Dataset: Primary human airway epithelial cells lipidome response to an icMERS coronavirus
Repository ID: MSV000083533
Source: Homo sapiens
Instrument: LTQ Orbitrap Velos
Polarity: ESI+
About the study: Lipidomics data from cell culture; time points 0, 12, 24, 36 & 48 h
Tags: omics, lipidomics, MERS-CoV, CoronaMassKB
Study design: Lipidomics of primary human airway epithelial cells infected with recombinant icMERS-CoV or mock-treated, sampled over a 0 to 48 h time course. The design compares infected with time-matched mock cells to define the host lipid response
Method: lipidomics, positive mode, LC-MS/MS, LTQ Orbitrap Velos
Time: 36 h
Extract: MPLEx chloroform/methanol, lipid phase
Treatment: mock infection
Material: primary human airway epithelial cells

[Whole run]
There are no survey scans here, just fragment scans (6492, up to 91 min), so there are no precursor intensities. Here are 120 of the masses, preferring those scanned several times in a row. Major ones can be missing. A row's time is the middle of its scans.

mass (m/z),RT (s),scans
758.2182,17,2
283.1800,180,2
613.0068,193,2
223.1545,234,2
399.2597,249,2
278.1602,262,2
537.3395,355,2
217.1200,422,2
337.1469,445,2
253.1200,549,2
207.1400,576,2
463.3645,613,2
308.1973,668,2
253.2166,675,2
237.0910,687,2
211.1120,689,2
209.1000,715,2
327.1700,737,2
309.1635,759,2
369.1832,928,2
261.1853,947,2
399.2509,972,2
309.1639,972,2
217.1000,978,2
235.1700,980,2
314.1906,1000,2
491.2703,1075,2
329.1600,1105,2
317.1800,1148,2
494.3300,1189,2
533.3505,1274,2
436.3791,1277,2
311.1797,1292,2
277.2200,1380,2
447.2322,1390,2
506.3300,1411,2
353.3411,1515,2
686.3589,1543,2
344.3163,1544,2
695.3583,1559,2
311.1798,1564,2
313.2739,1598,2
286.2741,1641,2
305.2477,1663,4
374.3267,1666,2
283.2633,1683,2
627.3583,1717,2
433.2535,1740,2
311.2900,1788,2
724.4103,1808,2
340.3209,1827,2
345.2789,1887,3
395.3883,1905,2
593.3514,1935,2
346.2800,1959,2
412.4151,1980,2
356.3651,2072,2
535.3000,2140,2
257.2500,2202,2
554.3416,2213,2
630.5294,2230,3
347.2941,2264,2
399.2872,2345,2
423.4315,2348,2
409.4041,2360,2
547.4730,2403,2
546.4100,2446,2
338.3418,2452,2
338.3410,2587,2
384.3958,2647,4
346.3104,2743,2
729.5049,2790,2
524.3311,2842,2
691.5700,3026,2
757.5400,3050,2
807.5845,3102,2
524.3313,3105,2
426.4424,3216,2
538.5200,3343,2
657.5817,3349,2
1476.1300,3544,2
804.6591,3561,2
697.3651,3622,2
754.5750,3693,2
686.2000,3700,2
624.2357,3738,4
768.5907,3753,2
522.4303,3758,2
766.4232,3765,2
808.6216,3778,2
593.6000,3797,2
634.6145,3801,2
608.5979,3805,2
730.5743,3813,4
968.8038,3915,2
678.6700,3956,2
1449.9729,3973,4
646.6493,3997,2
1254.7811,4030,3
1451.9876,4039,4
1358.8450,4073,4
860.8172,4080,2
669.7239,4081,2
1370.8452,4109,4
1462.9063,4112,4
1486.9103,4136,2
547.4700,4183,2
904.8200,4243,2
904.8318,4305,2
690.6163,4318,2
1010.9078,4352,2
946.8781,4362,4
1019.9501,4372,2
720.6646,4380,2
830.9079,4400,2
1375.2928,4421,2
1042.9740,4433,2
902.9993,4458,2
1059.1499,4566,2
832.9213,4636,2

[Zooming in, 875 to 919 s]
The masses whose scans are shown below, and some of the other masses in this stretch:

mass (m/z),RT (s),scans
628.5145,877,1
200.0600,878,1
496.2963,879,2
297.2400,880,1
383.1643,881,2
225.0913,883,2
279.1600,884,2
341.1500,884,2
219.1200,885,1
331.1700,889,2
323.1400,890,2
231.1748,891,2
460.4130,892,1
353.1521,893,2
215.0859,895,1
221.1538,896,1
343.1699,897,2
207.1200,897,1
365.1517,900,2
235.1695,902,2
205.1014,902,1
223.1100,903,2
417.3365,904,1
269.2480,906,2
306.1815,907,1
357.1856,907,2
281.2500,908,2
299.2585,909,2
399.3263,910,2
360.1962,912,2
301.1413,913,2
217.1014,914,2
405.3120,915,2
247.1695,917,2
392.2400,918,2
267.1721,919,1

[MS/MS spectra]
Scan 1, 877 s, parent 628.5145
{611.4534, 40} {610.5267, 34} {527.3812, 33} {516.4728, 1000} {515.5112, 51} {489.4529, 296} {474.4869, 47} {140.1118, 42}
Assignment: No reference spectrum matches. Formula candidates: C36H70NO7+, score 0.64.

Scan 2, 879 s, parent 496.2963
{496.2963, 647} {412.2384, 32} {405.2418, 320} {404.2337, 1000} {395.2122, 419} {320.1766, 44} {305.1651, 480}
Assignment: Best ion formula, uncertain: C32H38N3O2+. Estimated probability 0.51.
Ranked candidates for C32H37N3O2 [M+H]+: CC(C)(C)c1cc(C(=O)Cn2ccn(Cc3ccccc3)c2=Nc2ccccc2)cc(C(C)(C)C)c1O, p=0.14 | not listed, p=0.86
Assigned peaks: 305.1651: C20H21N2O+ | 320.1766: C20H22N3O+ | 395.2122: C27H27N2O+ | 404.2337: C25H30N3O2+ loss of C7H8 | 405.2418: C25H31N3O2+• | 496.2963: C32H38N3O2+ precursor

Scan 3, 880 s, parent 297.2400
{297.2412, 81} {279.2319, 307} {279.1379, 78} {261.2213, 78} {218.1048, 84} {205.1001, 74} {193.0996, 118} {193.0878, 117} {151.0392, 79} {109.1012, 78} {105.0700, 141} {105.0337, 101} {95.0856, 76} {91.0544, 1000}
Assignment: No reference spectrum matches. No formula scored well. Fragments with one fitting formula: 95.0856 C7H11+, 91.0544 C7H7+. Commonly read as 91.0544 (benzyl or tropylium), though other structures fit.

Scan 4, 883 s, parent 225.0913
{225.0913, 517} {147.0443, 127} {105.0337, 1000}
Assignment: [M+H]+ of C15H12O2; a weak lead is Dibenzoylmethane, O=C(CC(=O)c1ccccc1)c1ccccc1 or something close to it. Estimated probability 0.56. Likely class: Linear 1,3-diarylpropanoids.
Ranked candidates for C15H12O2 [M+H]+: Dibenzoylmethane, O=C(CC(=O)c1ccccc1)c1ccccc1, p=0.43 | not listed, p=0.57
Assigned peaks: 105.0337: C7H5O+ | 147.0443: C9H7O2+ loss of C6H6 | 225.0913: C15H13O2+ precursor

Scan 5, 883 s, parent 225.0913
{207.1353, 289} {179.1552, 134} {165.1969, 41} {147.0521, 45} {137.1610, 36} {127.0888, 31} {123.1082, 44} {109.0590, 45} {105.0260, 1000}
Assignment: Composition C15H13O2+; not identified further. A better scan would help confirm this. Some main peaks are unassigned, so the spectrum may be mixed.

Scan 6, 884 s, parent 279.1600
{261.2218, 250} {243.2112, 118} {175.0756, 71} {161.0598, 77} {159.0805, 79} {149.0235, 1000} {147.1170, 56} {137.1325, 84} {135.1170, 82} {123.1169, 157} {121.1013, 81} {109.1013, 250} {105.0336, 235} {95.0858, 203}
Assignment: C16H23O4+; most likely C16H22O4 as [M+H]+. No structure assigned. Estimated probability 0.86. Likely class: Benzene and substituted derivatives.
Ranked candidates for C16H22O4 [M+H]+: Dibutyl phthalate, CCCCOC(=O)c1ccccc1C(=O)OCCCC, p=0.10 | not listed, p=0.90
Assigned peaks: 95.0858: C7H11+ | 105.0336: C7H5O+ | 109.1013: C8H13+ | 121.1013: C9H13+ | 123.1169: C9H15+ | 135.1170: C10H15+ | 137.1325: C10H17+ | 147.1170: C11H15+ | 149.0235: C8H5O3+ | 159.0805: C11H11O+ | 161.0598: C10H9O2+ | 175.0756: C11H11O2+

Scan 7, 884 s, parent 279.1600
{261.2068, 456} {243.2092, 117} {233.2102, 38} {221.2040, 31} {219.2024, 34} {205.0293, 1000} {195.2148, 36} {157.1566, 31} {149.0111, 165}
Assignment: Best ion formula, uncertain: C16H23O4+. A better scan would help confirm this. Some main peaks are unassigned, so the spectrum may be mixed.

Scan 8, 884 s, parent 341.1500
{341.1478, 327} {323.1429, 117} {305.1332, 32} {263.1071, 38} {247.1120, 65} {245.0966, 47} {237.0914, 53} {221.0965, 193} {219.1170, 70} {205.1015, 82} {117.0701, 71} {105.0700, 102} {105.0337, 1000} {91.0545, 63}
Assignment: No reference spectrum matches. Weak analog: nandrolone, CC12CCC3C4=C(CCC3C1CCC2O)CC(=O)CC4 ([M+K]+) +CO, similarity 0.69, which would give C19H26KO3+. No formula scored well. Fragments with one fitting formula: 117.0701 C9H9+, 105.0700 C8H9+, 91.0545 C7H7+.

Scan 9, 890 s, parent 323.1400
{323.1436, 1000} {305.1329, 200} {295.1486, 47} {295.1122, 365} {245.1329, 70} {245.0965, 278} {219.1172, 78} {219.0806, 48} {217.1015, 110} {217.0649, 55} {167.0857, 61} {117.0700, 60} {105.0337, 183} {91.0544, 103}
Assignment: Best ion formula, uncertain: C24H19O+. Estimated probability 0.77.
Assigned peaks: 91.0544: C7H7+ | 105.0337: C7H5O+ | 117.0700: C9H9+ | 167.0857: C13H11+ | 217.0649: C16H9O+ | 217.1015: C17H13+ | 219.0806: C16H11O+ | 219.1172: C17H15+ | 245.0965: C18H13O+ loss of C6H6 | 295.1122: C22H15O+ loss of C2H4 | 295.1486: C23H19+ loss of CO | 305.1329: C24H17+ loss of H2O | 323.1436: C24H19O+ precursor

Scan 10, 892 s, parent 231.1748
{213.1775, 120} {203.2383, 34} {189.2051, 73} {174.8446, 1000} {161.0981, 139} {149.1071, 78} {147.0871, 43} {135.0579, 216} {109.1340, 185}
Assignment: Composition C16H23O+; not identified further. A better scan would help confirm this. Some main peaks are unassigned, so the spectrum may be mixed.

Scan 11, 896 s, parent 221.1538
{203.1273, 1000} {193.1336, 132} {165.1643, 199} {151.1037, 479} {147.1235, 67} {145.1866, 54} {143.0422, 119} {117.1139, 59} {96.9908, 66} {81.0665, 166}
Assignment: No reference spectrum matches. No formula scored well. Fragments with one fitting formula: 165.1643 C12H21+, 117.1139 C4H13N4+.

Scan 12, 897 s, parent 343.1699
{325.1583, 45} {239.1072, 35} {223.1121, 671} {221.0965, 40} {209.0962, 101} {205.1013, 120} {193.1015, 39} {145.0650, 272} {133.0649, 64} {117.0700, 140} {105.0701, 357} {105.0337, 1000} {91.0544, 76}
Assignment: C24H23O2+; most likely C24H22O2 as [M+H]+. No structure assigned. Estimated probability 0.75.
Ranked candidates for C24H22O2 [M+H]+: 1,3,6-triphenylhexane-1,6-dione, O=C(CCC(CC(=O)c1ccccc1)c1ccccc1)c1ccccc1, p=0.09 | O=C(CC(C(=O)CCc1ccccc1)c1ccccc1)c1ccccc1 (in silico), p=0.05 | not listed, p=0.86
Assigned peaks: 91.0544: C7H7+ | 105.0337: C7H5O+ | 105.0701: C8H9+ | 117.0700: C9H9+ | 133.0649: C9H9O+ | 145.0650: C10H9O+ | 205.1013: C16H13+ | 209.0962: C15H13O+ | 223.1121: C16H15O+ | 325.1583: C24H21O+ loss of H2O

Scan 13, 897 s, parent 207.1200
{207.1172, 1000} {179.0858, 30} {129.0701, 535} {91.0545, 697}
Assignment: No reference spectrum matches. Formula candidates: C13H19S+, score 0.75. Under C13H19S+: fragment formulas: 129.0701 C10H9+, 91.0545 C7H7+.

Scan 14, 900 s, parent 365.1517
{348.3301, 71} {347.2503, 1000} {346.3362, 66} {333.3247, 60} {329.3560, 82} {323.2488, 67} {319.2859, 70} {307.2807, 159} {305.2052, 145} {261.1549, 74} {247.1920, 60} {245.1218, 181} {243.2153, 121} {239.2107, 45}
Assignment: Appears at about the same time as scan 12, and together they fit one molecule, C24H22O2, as [M+H]+ there and [M+Na]+ here. The ion is then C24H22NaO2+.

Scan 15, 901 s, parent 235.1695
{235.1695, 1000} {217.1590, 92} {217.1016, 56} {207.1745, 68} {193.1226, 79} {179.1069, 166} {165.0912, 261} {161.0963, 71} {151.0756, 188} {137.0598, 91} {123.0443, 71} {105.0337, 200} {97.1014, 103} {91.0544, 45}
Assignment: Composition C15H23O2+; not identified further. Estimated probability 1.00.
Assigned peaks: 91.0544: C7H7+ | 97.1014: C7H13+ | 105.0337: C7H5O+ | 123.0443: C7H7O2+ | 137.0598: C8H9O2+ loss of C7H14 | 151.0756: C9H11O2+ loss of C6H12 | 161.0963: C11H13O+ loss of C4H10O | 165.0912: C10H13O2+ loss of C5H10 | 179.1069: C11H15O2+ loss of C4H8 | 193.1226: C12H17O2+ loss of C3H6 | 207.1745: C14H23O+ loss of CO | 217.1590: C15H21O+ loss of H2O | 235.1695: C15H23O2+ precursor

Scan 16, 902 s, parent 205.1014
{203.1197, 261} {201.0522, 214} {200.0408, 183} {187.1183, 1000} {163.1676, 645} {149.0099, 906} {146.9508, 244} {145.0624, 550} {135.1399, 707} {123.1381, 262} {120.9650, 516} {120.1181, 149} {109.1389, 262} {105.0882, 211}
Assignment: Best ion formula, uncertain: C16H13+. This ion alone may not settle the call. Some main peaks are unassigned, so the spectrum may be mixed.

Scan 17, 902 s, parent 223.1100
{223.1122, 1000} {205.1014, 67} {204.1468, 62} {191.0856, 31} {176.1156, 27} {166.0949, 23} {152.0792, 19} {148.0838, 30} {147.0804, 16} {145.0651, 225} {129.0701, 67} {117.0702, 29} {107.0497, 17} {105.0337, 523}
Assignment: C16H15O+; most likely C16H14O as [M+H]+. No structure assigned. Estimated probability 0.84.
Ranked candidates for C16H14O [M+H]+: Dypnone, CC(=CC(=O)c1ccccc1)c1ccccc1, p=0.07 | 3-(4-methylphenyl)-1-phenylprop-2-en-1-one, Cc1ccc(C=CC(=O)c2ccccc2)cc1, p=0.07 | 3-cyclohepta-1,3,6-trien-1-yl-1-phenylprop-2-en-1-one, O=C(C=CC1=CC=CCC=C1)c1ccccc1, p=0.07 | 3-cyclohepta-1,4,6-trien-1-yl-1-phenylprop-2-en-1-one, O=C(C=CC1=CCC=CC=C1)c1ccccc1, p=0.03 | not listed, p=0.76
Assigned peaks: 105.0337: C7H5O+ | 117.0702: C9H9+ | 129.0701: C10H9+ loss of C6H6O | 145.0651: C10H9O+ loss of C6H6 | 191.0856: C15H11+ loss of CH4O | 205.1014: C16H13+ loss of H2O | 223.1122: C16H15O+ precursor

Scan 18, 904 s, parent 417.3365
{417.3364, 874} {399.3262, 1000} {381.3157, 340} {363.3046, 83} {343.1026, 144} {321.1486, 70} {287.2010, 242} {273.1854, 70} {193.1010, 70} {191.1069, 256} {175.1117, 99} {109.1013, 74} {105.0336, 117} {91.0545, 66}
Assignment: Composition C27H45O3+; not identified further. Estimated probability 1.00. Likely class: Steroids and steroid derivatives.
Assigned peaks: 91.0545: C7H7+ | 105.0336: C7H5O+ | 109.1013: C8H13+ | 175.1117: C12H15O+ | 191.1069: C12H15O2+ | 193.1010: C15H13+ | 273.1854: C18H25O2+ | 287.2010: C19H27O2+ | 363.3046: C27H39+ loss of 3 H2O | 381.3157: C27H41O+ loss of 2 H2O | 399.3262: C27H43O2+ loss of H2O | 417.3364: C27H45O3+ precursor

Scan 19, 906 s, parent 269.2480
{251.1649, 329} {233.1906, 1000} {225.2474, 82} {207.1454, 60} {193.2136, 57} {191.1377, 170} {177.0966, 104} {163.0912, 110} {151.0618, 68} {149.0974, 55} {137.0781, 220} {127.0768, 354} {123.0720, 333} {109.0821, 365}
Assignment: Composition C17H33O2+; not identified further. A better scan would help confirm this. Some main peaks are unassigned, so the spectrum may be mixed.

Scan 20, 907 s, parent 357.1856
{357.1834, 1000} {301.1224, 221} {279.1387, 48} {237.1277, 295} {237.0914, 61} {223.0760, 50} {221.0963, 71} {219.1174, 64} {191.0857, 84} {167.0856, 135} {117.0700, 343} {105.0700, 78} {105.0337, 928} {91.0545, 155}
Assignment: C25H25O2+; most likely C25H24O2 as [M+H]+. No structure assigned. Estimated probability 0.83.
Assigned peaks: 91.0545: C7H7+ | 105.0337: C7H5O+ | 105.0700: C8H9+ | 117.0700: C9H9+ | 167.0856: C13H11+ | 191.0857: C15H11+ | 219.1174: C17H15+ | 221.0963: C16H13O+ | 223.0760: C15H11O2+ | 237.0914: C16H13O2+ | 237.1277: C17H17O+ | 279.1387: C19H19O2+ loss of C6H6 | 301.1224: C21H17O2+ loss of C4H8 | 357.1834: C25H25O2+ precursor

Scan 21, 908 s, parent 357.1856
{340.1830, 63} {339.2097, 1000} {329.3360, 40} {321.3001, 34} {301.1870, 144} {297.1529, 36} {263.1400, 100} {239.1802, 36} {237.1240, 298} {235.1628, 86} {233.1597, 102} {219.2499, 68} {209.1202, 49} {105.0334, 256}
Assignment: Best ion formula, uncertain: C25H25O2+. A better scan would help confirm this. Some main peaks are unassigned, so the spectrum may be mixed.

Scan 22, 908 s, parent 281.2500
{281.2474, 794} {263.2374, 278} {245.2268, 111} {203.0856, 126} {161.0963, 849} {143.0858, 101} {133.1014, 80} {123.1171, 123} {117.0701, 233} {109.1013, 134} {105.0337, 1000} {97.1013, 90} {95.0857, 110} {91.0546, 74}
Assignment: Best ion formula, uncertain: C18H33O2+.

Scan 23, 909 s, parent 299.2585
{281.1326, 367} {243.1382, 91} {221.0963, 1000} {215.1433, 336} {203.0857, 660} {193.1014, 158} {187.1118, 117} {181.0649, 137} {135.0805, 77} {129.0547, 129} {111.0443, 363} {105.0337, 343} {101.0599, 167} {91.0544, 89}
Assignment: Best ion formula, uncertain: C18H35O3+. This ion alone may not settle the call.

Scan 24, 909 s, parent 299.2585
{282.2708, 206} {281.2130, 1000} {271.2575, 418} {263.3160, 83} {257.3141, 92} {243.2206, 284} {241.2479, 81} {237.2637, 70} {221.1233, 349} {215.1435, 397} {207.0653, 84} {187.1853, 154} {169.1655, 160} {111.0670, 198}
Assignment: Best ion formula, uncertain: C18H35O3+. This ion alone may not settle the call. Some main peaks are unassigned, so the spectrum may be mixed.

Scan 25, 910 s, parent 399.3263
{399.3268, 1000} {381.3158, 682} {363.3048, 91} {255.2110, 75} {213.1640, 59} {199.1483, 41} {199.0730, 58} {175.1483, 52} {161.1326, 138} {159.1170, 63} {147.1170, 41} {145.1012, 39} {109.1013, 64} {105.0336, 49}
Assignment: Composition C27H43O2+; not identified further. Estimated probability 0.99. Likely class: Steroids and steroid derivatives.
Assigned peaks: 105.0336: C7H5O+ | 109.1013: C8H13+ | 145.1012: C11H13+ | 147.1170: C11H15+ | 159.1170: C12H15+ | 161.1326: C12H17+ | 175.1483: C13H19+ | 199.1483: C15H19+ | 213.1640: C16H21+ | 255.2110: C19H27+ | 363.3048: C27H39+ loss of 2 H2O | 381.3158: C27H41O+ loss of H2O | 399.3268: C27H43O2+ precursor

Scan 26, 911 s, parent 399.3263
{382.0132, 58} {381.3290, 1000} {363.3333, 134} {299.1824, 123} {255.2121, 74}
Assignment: Composition C27H43O2+; not identified further. A better scan would help confirm this. Some main peaks are unassigned, so the spectrum may be mixed.

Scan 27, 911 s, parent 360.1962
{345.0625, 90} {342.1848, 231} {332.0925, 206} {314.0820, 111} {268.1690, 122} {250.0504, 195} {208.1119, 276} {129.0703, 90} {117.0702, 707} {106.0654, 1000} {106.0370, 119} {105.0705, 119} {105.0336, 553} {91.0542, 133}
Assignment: C24H26NO2+; most likely C24H25NO2 as [M+H]+. No structure assigned. Estimated probability 0.73.
Assigned peaks: 91.0542: C7H7+ | 105.0336: C7H5O+ | 105.0705: C8H9+ | 106.0654: C7H8N+ | 117.0702: C9H9+ | 129.0703: C10H9+ | 208.1119: C15H14N+ | 268.1690: C18H22NO+ loss of C6H4O | 342.1848: C24H24NO+ loss of H2O

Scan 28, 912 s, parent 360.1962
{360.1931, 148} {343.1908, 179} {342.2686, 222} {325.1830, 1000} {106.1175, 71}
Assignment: Composition C24H26NO2+; not identified further. A better scan would help confirm this. Estimated probability 0.92.
Assigned peaks: 325.1830: C24H23N+• | 360.1931: C24H26NO2+ precursor

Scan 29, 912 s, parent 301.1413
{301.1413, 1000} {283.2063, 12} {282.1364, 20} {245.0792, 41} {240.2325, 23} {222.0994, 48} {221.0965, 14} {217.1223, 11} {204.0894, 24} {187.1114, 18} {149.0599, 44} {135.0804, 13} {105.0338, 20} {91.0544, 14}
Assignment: Likely calcium adduct ion: CaC10H26N2O4Na+. Estimated probability 0.54.

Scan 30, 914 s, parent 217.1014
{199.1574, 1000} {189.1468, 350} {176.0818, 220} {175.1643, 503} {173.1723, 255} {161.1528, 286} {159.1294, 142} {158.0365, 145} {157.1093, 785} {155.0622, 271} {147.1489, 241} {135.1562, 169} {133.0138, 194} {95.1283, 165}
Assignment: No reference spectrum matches. No formula scored well.

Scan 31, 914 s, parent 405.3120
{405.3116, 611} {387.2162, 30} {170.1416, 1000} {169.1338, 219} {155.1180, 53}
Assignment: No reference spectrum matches. Formula candidates: C24H41N2O3+, score 0.71. Top candidate: [M+H]+ of C24H40N2O3. Under C24H41N2O3+: fragments: 169.1338 C9H17N2O+, 155.1180 C8H15N2O+.

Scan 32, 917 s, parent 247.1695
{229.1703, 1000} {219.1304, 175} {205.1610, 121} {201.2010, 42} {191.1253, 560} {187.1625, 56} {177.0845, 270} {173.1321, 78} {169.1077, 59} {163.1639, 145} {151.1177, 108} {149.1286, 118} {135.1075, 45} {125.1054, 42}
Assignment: Composition C16H23O2+; not identified further. A better scan would help confirm this. Some main peaks are unassigned, so the spectrum may be mixed.

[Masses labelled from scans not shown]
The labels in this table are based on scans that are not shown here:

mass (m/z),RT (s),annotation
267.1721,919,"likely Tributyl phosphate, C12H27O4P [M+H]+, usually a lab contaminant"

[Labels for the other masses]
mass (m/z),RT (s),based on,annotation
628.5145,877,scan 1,not assigned
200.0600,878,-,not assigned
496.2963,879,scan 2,tentatively C32H38N3O2+
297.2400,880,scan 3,not assigned
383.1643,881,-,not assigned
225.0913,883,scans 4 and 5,"tentatively Dibenzoylmethane or an isomer, C15H12O2 [M+H]+"
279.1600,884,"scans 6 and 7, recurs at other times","probably C16H22O4 [M+H]+ (perhaps background, or a peak's tail)"
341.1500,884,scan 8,not assigned
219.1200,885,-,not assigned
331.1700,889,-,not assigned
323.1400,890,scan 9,tentatively C24H19O+
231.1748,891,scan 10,probably C16H23O+ (the spectrum may be mixed)
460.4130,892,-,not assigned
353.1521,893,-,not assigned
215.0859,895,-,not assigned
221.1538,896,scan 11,not assigned
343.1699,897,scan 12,probably C24H22O2 [M+H]+
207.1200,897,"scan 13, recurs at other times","not assigned (perhaps background, or a peak's tail)"
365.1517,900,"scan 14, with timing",probably [M+Na]+ of the molecule that gives 343.1699 (C24H22O2)
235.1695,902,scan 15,C15H23O2+
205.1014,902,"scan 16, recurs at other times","tentatively C16H13+ (the spectrum may be mixed) (perhaps background, or a peak's tail)"
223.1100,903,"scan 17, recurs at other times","probably C16H14O [M+H]+ (perhaps background, or a peak's tail)"
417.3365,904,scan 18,C27H45O3+
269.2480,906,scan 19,probably C17H33O2+ (the spectrum may be mixed)
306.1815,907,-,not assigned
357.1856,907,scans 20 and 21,probably C25H24O2 [M+H]+
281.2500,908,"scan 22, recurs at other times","tentatively C18H33O2+ (perhaps background, or a peak's tail)"
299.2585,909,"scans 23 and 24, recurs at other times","tentatively C18H35O3+ (perhaps background, or a peak's tail)"
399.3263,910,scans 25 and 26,C27H43O2+
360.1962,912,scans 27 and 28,probably C24H25NO2 [M+H]+
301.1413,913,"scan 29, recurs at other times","probably a calcium adduct ion (perhaps background, or a peak's tail)"
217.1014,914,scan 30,not assigned
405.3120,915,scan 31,not assigned
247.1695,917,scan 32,probably C16H23O2+ (the spectrum may be mixed)
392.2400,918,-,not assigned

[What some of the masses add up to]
- At 897 s, 2 masses probably come from one molecule, C24H22O2: 343.1699 [M+H]+ and 365.1517 [M+Na]+.